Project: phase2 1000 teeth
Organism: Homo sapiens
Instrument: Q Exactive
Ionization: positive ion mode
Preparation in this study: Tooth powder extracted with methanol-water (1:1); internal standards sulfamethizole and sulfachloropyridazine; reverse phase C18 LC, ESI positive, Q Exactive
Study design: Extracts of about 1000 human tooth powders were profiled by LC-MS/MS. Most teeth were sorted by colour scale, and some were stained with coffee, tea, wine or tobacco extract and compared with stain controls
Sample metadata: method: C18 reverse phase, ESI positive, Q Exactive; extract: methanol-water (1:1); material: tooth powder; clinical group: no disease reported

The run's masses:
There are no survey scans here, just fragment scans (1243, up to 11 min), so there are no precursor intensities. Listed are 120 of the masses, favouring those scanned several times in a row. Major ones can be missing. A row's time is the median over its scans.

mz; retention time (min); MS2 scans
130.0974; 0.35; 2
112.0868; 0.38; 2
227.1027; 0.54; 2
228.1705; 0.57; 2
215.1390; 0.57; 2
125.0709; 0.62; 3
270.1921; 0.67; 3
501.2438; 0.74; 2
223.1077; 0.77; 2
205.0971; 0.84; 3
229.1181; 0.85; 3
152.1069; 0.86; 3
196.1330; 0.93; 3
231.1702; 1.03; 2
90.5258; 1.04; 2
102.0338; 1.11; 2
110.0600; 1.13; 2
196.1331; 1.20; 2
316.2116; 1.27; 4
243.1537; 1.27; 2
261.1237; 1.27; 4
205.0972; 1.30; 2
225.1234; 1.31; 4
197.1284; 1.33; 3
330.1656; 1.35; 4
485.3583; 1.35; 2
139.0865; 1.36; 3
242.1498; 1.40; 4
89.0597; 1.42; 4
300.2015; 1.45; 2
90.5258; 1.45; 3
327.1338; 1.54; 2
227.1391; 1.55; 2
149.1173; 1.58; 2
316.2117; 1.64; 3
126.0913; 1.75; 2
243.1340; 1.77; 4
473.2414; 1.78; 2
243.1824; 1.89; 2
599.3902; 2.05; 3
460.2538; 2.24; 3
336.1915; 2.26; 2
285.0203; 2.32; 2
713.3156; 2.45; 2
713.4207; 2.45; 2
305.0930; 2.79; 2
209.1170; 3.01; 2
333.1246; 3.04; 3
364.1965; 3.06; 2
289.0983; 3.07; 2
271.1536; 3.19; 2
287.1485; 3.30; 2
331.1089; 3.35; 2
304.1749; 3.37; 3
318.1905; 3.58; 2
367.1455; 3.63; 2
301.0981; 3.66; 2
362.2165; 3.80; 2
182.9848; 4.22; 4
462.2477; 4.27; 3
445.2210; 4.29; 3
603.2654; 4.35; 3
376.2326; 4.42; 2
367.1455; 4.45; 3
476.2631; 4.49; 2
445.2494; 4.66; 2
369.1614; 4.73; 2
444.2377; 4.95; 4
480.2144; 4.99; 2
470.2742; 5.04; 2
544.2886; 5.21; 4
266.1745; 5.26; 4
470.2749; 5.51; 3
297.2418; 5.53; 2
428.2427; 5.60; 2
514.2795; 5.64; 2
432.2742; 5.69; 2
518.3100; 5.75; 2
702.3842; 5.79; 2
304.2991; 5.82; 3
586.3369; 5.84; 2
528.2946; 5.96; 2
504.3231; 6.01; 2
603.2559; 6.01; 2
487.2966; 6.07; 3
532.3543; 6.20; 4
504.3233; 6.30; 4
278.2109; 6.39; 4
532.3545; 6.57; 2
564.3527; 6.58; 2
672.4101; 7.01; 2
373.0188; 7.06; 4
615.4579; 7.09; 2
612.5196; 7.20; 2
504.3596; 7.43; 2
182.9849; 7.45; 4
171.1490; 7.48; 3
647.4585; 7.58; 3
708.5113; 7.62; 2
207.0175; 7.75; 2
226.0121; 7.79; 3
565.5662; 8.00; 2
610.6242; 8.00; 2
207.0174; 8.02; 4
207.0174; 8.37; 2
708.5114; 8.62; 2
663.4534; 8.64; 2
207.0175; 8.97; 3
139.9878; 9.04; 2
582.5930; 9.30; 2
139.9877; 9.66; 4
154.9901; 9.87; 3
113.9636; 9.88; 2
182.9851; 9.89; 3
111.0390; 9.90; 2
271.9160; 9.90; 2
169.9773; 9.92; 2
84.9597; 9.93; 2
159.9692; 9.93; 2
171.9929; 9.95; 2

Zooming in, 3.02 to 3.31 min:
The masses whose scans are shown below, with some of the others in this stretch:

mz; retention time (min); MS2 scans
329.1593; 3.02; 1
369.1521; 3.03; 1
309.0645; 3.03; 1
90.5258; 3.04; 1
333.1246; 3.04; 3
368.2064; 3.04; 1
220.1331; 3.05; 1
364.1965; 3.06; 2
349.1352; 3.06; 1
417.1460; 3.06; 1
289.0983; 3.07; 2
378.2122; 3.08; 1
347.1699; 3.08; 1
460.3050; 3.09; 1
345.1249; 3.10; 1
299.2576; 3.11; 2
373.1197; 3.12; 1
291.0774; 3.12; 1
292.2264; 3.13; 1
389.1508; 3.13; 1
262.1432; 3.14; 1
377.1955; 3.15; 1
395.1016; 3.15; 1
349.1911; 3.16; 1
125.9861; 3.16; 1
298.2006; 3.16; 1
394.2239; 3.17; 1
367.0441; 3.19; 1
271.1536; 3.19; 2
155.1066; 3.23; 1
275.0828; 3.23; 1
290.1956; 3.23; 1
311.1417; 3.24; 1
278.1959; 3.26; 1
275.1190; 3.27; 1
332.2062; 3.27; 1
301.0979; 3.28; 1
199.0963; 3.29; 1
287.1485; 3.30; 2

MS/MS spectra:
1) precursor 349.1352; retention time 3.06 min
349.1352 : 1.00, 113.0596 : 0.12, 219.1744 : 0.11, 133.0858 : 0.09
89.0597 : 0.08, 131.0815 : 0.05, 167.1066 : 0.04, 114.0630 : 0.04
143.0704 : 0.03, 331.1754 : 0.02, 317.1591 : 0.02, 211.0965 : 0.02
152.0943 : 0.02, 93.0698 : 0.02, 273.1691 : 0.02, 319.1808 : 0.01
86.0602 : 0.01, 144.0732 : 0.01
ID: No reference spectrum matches. No formula scored well. By mass alone: 143.0704 C7H11O3+, 131.0815 C5H11N2O2+, 93.0698 C7H9+, 89.0597 C4H9O2+, 86.0602 C4H8NO+.

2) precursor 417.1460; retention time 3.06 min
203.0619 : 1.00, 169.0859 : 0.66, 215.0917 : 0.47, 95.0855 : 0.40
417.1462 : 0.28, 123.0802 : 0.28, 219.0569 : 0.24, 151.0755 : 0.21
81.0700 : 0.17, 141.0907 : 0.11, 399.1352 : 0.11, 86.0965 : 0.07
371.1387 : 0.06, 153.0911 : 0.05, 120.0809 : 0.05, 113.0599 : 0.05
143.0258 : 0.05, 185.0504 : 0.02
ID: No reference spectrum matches. No formula scored well. Neutral losses: H2O to 399.1352. By mass alone: 120.0809 C8H10N+, 95.0855 C7H11+, 86.0965 C5H12N+, 81.0700 C6H9+.

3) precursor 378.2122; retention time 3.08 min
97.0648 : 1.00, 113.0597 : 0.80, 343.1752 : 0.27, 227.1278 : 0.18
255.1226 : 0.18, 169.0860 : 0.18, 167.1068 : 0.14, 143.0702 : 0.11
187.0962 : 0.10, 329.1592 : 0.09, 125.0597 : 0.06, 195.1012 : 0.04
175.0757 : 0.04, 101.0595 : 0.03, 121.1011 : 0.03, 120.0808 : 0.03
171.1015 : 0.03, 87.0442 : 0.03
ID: Ion formula probably C17H32NO8+. A better scan would help confirm this.
Peak assignments: 97.0648: C6H9O+; 113.0597: C6H9O2+; 125.0597: C7H9O2+; 143.0702: C7H11O3+; 167.1068: C10H15O2+; 169.0860: C9H13O3+; 187.0962: C9H15O4+; 227.1278: C12H19O4+; 329.1592: C16H25O7+; 343.1752: C17H27O7+

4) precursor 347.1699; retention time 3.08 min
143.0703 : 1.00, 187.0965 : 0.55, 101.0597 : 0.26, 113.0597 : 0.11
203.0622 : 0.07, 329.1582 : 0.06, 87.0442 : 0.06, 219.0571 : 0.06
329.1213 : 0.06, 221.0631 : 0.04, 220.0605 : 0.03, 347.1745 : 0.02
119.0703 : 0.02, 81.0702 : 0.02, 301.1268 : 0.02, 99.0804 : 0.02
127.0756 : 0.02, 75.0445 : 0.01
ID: Ion C16H27O8+, likely [M+H]+ of C16H26O8; structure open.
Possible structures for C16H26O8 [M+H]+ (probability): C=C(C)C(=O)OCC(O)COCCOCC(O)COC(=O)C(=C)C: 17%; CC=CC(=O)OCC(O)COCCOCC(O)COC(=O)C=CC: 5%; C=C(C)C(=O)COC(O)COCCOCC(O)COC(=O)C(=C)C: 4%; something else: 74%
Peak assignments: 87.0442: C4H7O2+; 101.0597: C5H9O2+; 113.0597: C6H9O2+; 143.0703: C7H11O3+; 187.0965: C9H15O4+; 329.1582: C16H25O7+

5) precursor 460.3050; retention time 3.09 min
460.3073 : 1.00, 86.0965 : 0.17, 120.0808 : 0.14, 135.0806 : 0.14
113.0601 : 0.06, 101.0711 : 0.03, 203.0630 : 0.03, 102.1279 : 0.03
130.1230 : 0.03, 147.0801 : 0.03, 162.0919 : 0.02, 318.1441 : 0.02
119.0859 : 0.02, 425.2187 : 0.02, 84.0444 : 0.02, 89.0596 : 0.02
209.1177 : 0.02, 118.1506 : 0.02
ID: Ion formula probably C27H42NO5+.
Peak assignments: 84.0444: C4H6NO+; 86.0965: C5H12N+; 102.1279: C6H16N+; 113.0601: C6H9O2+; 119.0859: C9H11+; 120.0808: C8H10N+; 130.1230: C7H16NO+; 135.0806: C9H11O+; 147.0801: C10H11O+; 162.0919: C10H12NO+; 209.1177: C12H17O3+; 460.3073: precursor

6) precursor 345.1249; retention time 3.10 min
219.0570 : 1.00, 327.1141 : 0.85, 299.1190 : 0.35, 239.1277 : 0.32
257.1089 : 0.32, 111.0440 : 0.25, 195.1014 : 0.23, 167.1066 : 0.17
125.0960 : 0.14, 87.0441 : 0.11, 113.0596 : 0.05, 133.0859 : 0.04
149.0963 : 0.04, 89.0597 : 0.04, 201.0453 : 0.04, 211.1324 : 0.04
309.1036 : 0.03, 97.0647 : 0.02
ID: Ion formula probably C18H18FN2O4+.
Peak assignments: 87.0441: C4H7O2+; 111.0440: C6H7O2+; 113.0596: C6H9O2+; 125.0960: C8H13O+; 167.1066: C10H15O2+; 195.1014: C11H15O3+; 201.0453: C11H6FN2O+; 219.0570: C11H8FN2O2+; 257.1089: C15H14FN2O+; 299.1190: C17H16FN2O2+; 327.1141: C18H16FN2O3+

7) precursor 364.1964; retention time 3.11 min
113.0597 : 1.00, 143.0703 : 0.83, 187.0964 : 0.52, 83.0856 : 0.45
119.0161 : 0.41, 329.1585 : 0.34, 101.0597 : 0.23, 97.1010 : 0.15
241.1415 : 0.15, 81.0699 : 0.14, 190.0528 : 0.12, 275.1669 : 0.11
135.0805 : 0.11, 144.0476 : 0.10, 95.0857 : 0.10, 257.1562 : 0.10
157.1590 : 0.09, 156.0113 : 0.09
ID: Appears at about the same time as scan 4, and together they fit one molecule, C16H26O8, as [M+H]+ there and [M+NH4]+ here. So this ion is probably C16H30NO8+.
Possible structures for C16H26O8 [M+NH4]+ (probability): C=C(C)C(=O)OCC(O)COCCOCC(O)COC(=O)C(=C)C: 15%; C=C(C)C(=O)COC(O)COCCOCC(O)COC(=O)C(=C)C: 4%; CC=CC(=O)OCC(O)COCCOCC(O)COC(=O)C=CC: 4%; something else: 77%
Peak assignments: 81.0699: C6H9+; 83.0856: C6H11+; 95.0857: C7H11+; 97.1010: C7H13+; 101.0597: C5H9O2+; 113.0597: C6H9O2+; 135.0805: C9H11O+; 143.0703: C7H11O3+; 157.1590: C10H21O+; 187.0964: C9H15O4+; 329.1585: C16H25O7+

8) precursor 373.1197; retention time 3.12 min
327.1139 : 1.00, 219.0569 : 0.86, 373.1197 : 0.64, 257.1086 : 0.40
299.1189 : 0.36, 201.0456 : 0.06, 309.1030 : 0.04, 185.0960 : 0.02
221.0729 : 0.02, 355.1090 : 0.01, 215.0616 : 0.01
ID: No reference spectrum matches. Tentative formulas, best first: C20H22O5P+ 0.57; C21H22ClO4+ 0.41. Neutral losses: CH2O2 to 327.1139, C2H2O3 to 299.1189.

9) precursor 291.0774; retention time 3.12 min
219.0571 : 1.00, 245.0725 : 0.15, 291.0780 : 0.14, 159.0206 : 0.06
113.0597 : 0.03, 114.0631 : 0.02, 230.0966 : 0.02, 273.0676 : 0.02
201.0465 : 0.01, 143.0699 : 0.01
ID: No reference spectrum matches. Tentative formulas, best first: C15H16O4P+ 0.47; C14H12FN2O4+ 0.31; C16H16ClO3+ 0.16. Neutral losses: CH2O2 to 245.0725.

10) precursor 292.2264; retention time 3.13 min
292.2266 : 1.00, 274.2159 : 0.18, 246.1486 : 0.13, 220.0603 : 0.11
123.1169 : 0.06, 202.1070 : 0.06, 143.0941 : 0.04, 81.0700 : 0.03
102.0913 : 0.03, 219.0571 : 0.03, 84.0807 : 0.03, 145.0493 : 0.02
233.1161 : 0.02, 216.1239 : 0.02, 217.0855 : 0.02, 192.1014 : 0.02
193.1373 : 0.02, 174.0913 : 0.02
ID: Composition C18H30NO2+; not identified further.

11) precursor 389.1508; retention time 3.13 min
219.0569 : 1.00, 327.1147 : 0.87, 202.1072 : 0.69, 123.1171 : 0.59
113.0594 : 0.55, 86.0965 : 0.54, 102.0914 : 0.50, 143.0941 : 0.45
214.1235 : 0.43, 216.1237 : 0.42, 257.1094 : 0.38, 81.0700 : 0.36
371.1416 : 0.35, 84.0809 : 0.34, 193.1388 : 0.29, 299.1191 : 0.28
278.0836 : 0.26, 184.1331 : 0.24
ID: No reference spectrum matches. Tentative formulas, best first: C20H22FN2O5+ 0.78. If right, neutral C20H21FN2O5, [M+H]+. If C20H22FN2O5+: assigned product ions: 371.1416 C20H20FN2O4+, 327.1147 C18H16FN2O3+, 278.0836 C14H13FNO4+, 257.1094 C15H14FN2O+, 219.0569 C11H8FN2O2+, 216.1237 C10H18NO4+, 202.1072 C9H16NO4+, 193.1388 C13H18F+, 184.1331 C10H18NO2+, 123.1171 C9H15+, 113.0594 C6H9O2+, 102.0914 C5H12NO+, 86.0965 C5H12N+, 84.0809 C5H10N+, 81.0700 C6H9+. Neutral losses: H2O to 371.1416, C5H8O4 to 257.1094.

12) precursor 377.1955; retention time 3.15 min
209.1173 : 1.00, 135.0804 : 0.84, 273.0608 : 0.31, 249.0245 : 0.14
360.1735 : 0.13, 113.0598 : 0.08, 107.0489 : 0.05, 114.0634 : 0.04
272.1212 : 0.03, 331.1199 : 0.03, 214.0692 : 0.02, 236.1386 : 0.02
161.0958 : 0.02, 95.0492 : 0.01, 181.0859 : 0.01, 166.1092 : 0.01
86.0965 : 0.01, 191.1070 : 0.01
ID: Likely Bisphenol A bis(2,3-dihydroxypropyl) ether, CC(C)(c1ccc(OCC(O)CO)cc1)c1ccc(OCC(O)CO)cc1 (C21H28O6, [M+H]+).
Possible structures for C21H28O6 [M+H]+ (probability): Bisphenol A bis(2,3-dihydroxypropyl) ether, CC(C)(c1ccc(OCC(O)CO)cc1)c1ccc(OCC(O)CO)cc1: 75%; something else: 25%
Peak assignments: 107.0489: C7H7O+; 113.0598: C6H9O2+; 135.0804: C9H11O+; 209.1173: C12H17O3+ (*C(C)(C)c1ccc(OCC(O)CO)cc1)

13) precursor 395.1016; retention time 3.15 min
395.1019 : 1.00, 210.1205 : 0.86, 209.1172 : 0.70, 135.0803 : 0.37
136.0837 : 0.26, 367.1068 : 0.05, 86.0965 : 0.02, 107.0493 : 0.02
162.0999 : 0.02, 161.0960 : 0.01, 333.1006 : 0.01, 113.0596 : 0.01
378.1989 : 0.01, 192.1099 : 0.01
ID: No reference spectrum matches. Tentative formulas, best first: C16H19N4O6S+ 0.67. If right, neutral C16H18N4O6S, [M+H]+. If C16H19N4O6S+: assigned ions: 367.1068 C15H19N4O5S+, 209.1172 C12H17O3+, 135.0803 C9H11O+.

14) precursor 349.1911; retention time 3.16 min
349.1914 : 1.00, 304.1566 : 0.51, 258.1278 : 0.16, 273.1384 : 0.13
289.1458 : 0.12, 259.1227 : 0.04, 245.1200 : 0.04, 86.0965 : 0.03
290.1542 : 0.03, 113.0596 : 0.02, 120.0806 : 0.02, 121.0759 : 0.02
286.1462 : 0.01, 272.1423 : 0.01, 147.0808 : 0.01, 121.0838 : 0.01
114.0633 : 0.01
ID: Ion C22H25N2O2+, likely [M+H]+ of C22H24N2O2; structure open. Likely class: Organonitrogen compounds.
Peak assignments: 86.0965: C5H12N+; 113.0596: C6H9O2+; 120.0806: C8H10N+; 258.1278: C19H16N+; 259.1227: C18H15N2+; 273.1384: C19H17N2+; 289.1458: C20H19NO+•; 290.1542: C20H20NO+; 304.1566: C20H20N2O+•; 349.1914: precursor

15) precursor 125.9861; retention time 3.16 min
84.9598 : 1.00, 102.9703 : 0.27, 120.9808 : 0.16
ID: Probably not a sample metabolite as such: calcium adduct ion, CaC3H4NO2+.

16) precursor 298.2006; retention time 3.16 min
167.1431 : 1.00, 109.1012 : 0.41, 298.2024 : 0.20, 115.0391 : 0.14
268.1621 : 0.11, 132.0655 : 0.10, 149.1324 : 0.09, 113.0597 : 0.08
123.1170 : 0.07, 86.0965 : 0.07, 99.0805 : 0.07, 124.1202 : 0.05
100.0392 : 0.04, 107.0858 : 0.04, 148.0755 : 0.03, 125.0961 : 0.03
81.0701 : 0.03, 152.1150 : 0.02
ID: Ion formula probably C16H28NO4+.
Peak assignments: 86.0965: C5H12N+; 99.0805: C6H11O+; 109.1012: C8H13+; 113.0597: C6H9O2+; 115.0391: C5H7O3+; 123.1170: C9H15+; 132.0655: C5H10NO3+; 149.1324: C11H17+; 167.1431: C11H19O+; 298.2024: precursor

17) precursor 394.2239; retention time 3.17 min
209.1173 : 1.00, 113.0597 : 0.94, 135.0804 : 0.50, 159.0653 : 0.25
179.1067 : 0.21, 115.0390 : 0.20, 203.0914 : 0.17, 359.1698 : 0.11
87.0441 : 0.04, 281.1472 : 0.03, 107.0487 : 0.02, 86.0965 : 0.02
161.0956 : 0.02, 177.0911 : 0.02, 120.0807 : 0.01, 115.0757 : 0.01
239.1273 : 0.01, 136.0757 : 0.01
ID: Tentatively Bisphenol A bis(2,3-dihydroxypropyl) ether, CC(C)(c1ccc(OCC(O)CO)cc1)c1ccc(OCC(O)CO)cc1 or a related isomer (C21H28O6, [M+NH4]+).
Possible structures for C21H28O6 [M+NH4]+ (probability): Bisphenol A bis(2,3-dihydroxypropyl) ether, CC(C)(c1ccc(OCC(O)CO)cc1)c1ccc(OCC(O)CO)cc1: 31%; something else: 69%
Peak assignments: 113.0597: C6H9O2+; 115.0390: C5H7O3+; 135.0804: C9H11O+; 159.0653: C7H11O4+; 179.1067: C11H15O2+; 203.0914: C9H15O5+; 209.1173: C12H17O3+

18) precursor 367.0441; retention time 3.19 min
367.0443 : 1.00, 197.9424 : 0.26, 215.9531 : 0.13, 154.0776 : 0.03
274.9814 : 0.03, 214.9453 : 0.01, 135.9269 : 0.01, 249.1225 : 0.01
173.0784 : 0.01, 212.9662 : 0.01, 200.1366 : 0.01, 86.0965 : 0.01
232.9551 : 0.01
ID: Reads as inorganic or metal-containing ion.

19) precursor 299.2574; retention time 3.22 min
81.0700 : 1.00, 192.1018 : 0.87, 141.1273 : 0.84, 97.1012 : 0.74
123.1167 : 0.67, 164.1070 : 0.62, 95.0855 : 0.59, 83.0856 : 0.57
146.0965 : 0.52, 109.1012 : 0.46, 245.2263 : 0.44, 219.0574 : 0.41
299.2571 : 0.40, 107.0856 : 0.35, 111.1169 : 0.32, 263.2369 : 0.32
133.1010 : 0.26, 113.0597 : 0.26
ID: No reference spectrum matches. No formula scored well. Neutral losses: 2 H2O to 263.2369, 3 H2O to 245.2263. By mass alone: 123.1167 C9H15+, 111.1169 C8H15+, 109.1012 C8H13+, 97.1012 C7H13+, 95.0855 C7H11+, 83.0856 C6H11+, 81.0700 C6H9+.

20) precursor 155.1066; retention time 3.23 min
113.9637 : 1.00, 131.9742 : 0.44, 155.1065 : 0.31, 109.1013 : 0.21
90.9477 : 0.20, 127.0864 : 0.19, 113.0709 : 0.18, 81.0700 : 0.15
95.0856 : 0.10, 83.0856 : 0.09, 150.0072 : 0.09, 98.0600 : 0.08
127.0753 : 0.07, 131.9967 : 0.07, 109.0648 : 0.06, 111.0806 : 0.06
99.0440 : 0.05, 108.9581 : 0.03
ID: Ion formula probably C9H15O2+. Much of the strong signal is not assigned to this ion.

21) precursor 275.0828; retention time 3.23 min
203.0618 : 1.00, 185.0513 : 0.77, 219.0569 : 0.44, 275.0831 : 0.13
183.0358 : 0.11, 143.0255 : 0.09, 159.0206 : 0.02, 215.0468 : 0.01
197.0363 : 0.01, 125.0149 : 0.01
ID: Probably not a sample metabolite as such: calcium adduct ion, CaC13H17NO3+.

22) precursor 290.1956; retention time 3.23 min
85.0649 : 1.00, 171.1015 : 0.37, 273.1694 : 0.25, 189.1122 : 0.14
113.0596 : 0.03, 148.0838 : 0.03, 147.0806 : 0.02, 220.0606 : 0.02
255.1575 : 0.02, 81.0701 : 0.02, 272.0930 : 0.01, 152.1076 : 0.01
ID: Composition C14H28NO5+; not identified further.
Peak assignments: 85.0649: C5H9O+; 171.1015: C9H15O3+; 189.1122: C9H17O4+; 273.1694: C14H25O5+

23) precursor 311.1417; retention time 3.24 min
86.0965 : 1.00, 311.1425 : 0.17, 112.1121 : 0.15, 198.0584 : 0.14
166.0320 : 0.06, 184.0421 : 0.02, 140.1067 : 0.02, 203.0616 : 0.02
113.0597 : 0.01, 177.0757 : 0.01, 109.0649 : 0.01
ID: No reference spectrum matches. Tentative formulas, best first: C15H23N2O3S+ 0.87. If right, neutral C15H22N2O3S, [M+H]+. If C15H23N2O3S+: peaks explained: 198.0584 C9H12NO2S+, 166.0320 C8H8NOS+, 112.1121 C7H14N+, 86.0965 C5H12N+.

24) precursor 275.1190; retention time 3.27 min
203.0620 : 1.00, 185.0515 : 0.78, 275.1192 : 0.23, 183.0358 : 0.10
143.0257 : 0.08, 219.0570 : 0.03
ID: Ion C16H20O2P+, likely [M+H]+ of C16H19O2P; structure open. Likely class: Benzene and substituted derivatives.
Possible structures for C16H19O2P [M+H]+ (probability): 1-diphenylphosphoryl-2-methylpropan-1-ol, CC(C)C(O)P(=O)(c1ccccc1)c1ccccc1: 15%; [1-ethoxyethyl(phenyl)phosphoryl]benzene, CCOC(C)P(=O)(c1ccccc1)c1ccccc1: 13%; something else: 72%
Peak assignments: 143.0257: C6H8O2P+; 275.1192: precursor

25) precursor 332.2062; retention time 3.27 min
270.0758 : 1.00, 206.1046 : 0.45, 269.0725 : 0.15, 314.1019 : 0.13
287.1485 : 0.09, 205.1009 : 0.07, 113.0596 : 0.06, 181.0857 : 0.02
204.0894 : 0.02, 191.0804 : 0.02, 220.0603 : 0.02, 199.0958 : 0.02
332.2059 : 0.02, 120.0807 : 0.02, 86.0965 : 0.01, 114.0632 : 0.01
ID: Composition C16H30NO6+; not identified further. A better scan would help confirm this. Much of the strong signal is not assigned to this ion.

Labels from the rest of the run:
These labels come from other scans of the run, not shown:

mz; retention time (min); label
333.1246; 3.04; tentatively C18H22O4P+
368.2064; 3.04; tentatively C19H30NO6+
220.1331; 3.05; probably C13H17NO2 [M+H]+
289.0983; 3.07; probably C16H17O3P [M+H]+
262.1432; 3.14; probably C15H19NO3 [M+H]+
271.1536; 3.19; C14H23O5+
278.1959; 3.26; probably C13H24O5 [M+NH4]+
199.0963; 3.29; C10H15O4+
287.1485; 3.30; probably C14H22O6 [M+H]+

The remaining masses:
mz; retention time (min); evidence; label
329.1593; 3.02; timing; probably [M+H-H2O]+ of the molecule that gives 347.1699 (C16H26O8)
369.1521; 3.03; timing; probably [M+Na]+ of the molecule that gives 347.1699 (C16H26O8)
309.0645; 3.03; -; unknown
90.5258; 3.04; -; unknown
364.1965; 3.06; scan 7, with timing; probably [M+NH4]+ of the molecule that gives 347.1699 (C16H26O8)
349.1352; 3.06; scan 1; unknown
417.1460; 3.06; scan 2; unknown
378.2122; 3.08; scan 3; tentatively C17H32NO8+
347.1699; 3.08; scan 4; probably C16H26O8 [M+H]+
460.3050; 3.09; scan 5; tentatively C27H42NO5+
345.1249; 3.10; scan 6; tentatively C18H18FN2O4+
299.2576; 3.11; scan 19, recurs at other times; unknown (perhaps background, or a peak's tail)
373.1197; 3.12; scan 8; unknown
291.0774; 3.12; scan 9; unknown
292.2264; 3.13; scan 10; probably C18H30NO2+
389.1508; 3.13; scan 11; unknown
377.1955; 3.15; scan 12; likely Bisphenol A bis(2,3-dihydroxypropyl) ether, C21H28O6 [M+H]+, usually a lab contaminant
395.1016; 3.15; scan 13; unknown
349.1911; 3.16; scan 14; probably C22H24N2O2 [M+H]+
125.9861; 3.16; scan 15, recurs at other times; probably a calcium adduct ion (perhaps background, or a peak's tail)
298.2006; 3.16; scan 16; tentatively C16H28NO4+
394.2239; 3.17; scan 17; tentatively Bisphenol A bis(2,3-dihydroxypropyl) ether or an isomer, C21H28O6 [M+NH4]+, usually a lab contaminant
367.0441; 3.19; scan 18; probably an inorganic or metal-containing ion
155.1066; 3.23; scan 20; tentatively C9H15O2+ (the spectrum may be mixed)
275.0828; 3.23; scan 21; probably a calcium adduct ion
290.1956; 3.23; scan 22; C14H28NO5+
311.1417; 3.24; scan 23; unknown
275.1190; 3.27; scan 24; probably C16H19O2P [M+H]+
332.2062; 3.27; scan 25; probably C16H30NO6+ (the spectrum may be mixed)
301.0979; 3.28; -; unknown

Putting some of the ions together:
- At 3.08 min, 4 masses probably come from one molecule, C16H26O8: 347.1699 [M+H]+, 369.1521 [M+Na]+, 364.1965 [M+NH4]+ and 329.1593 [M+H-H2O]+.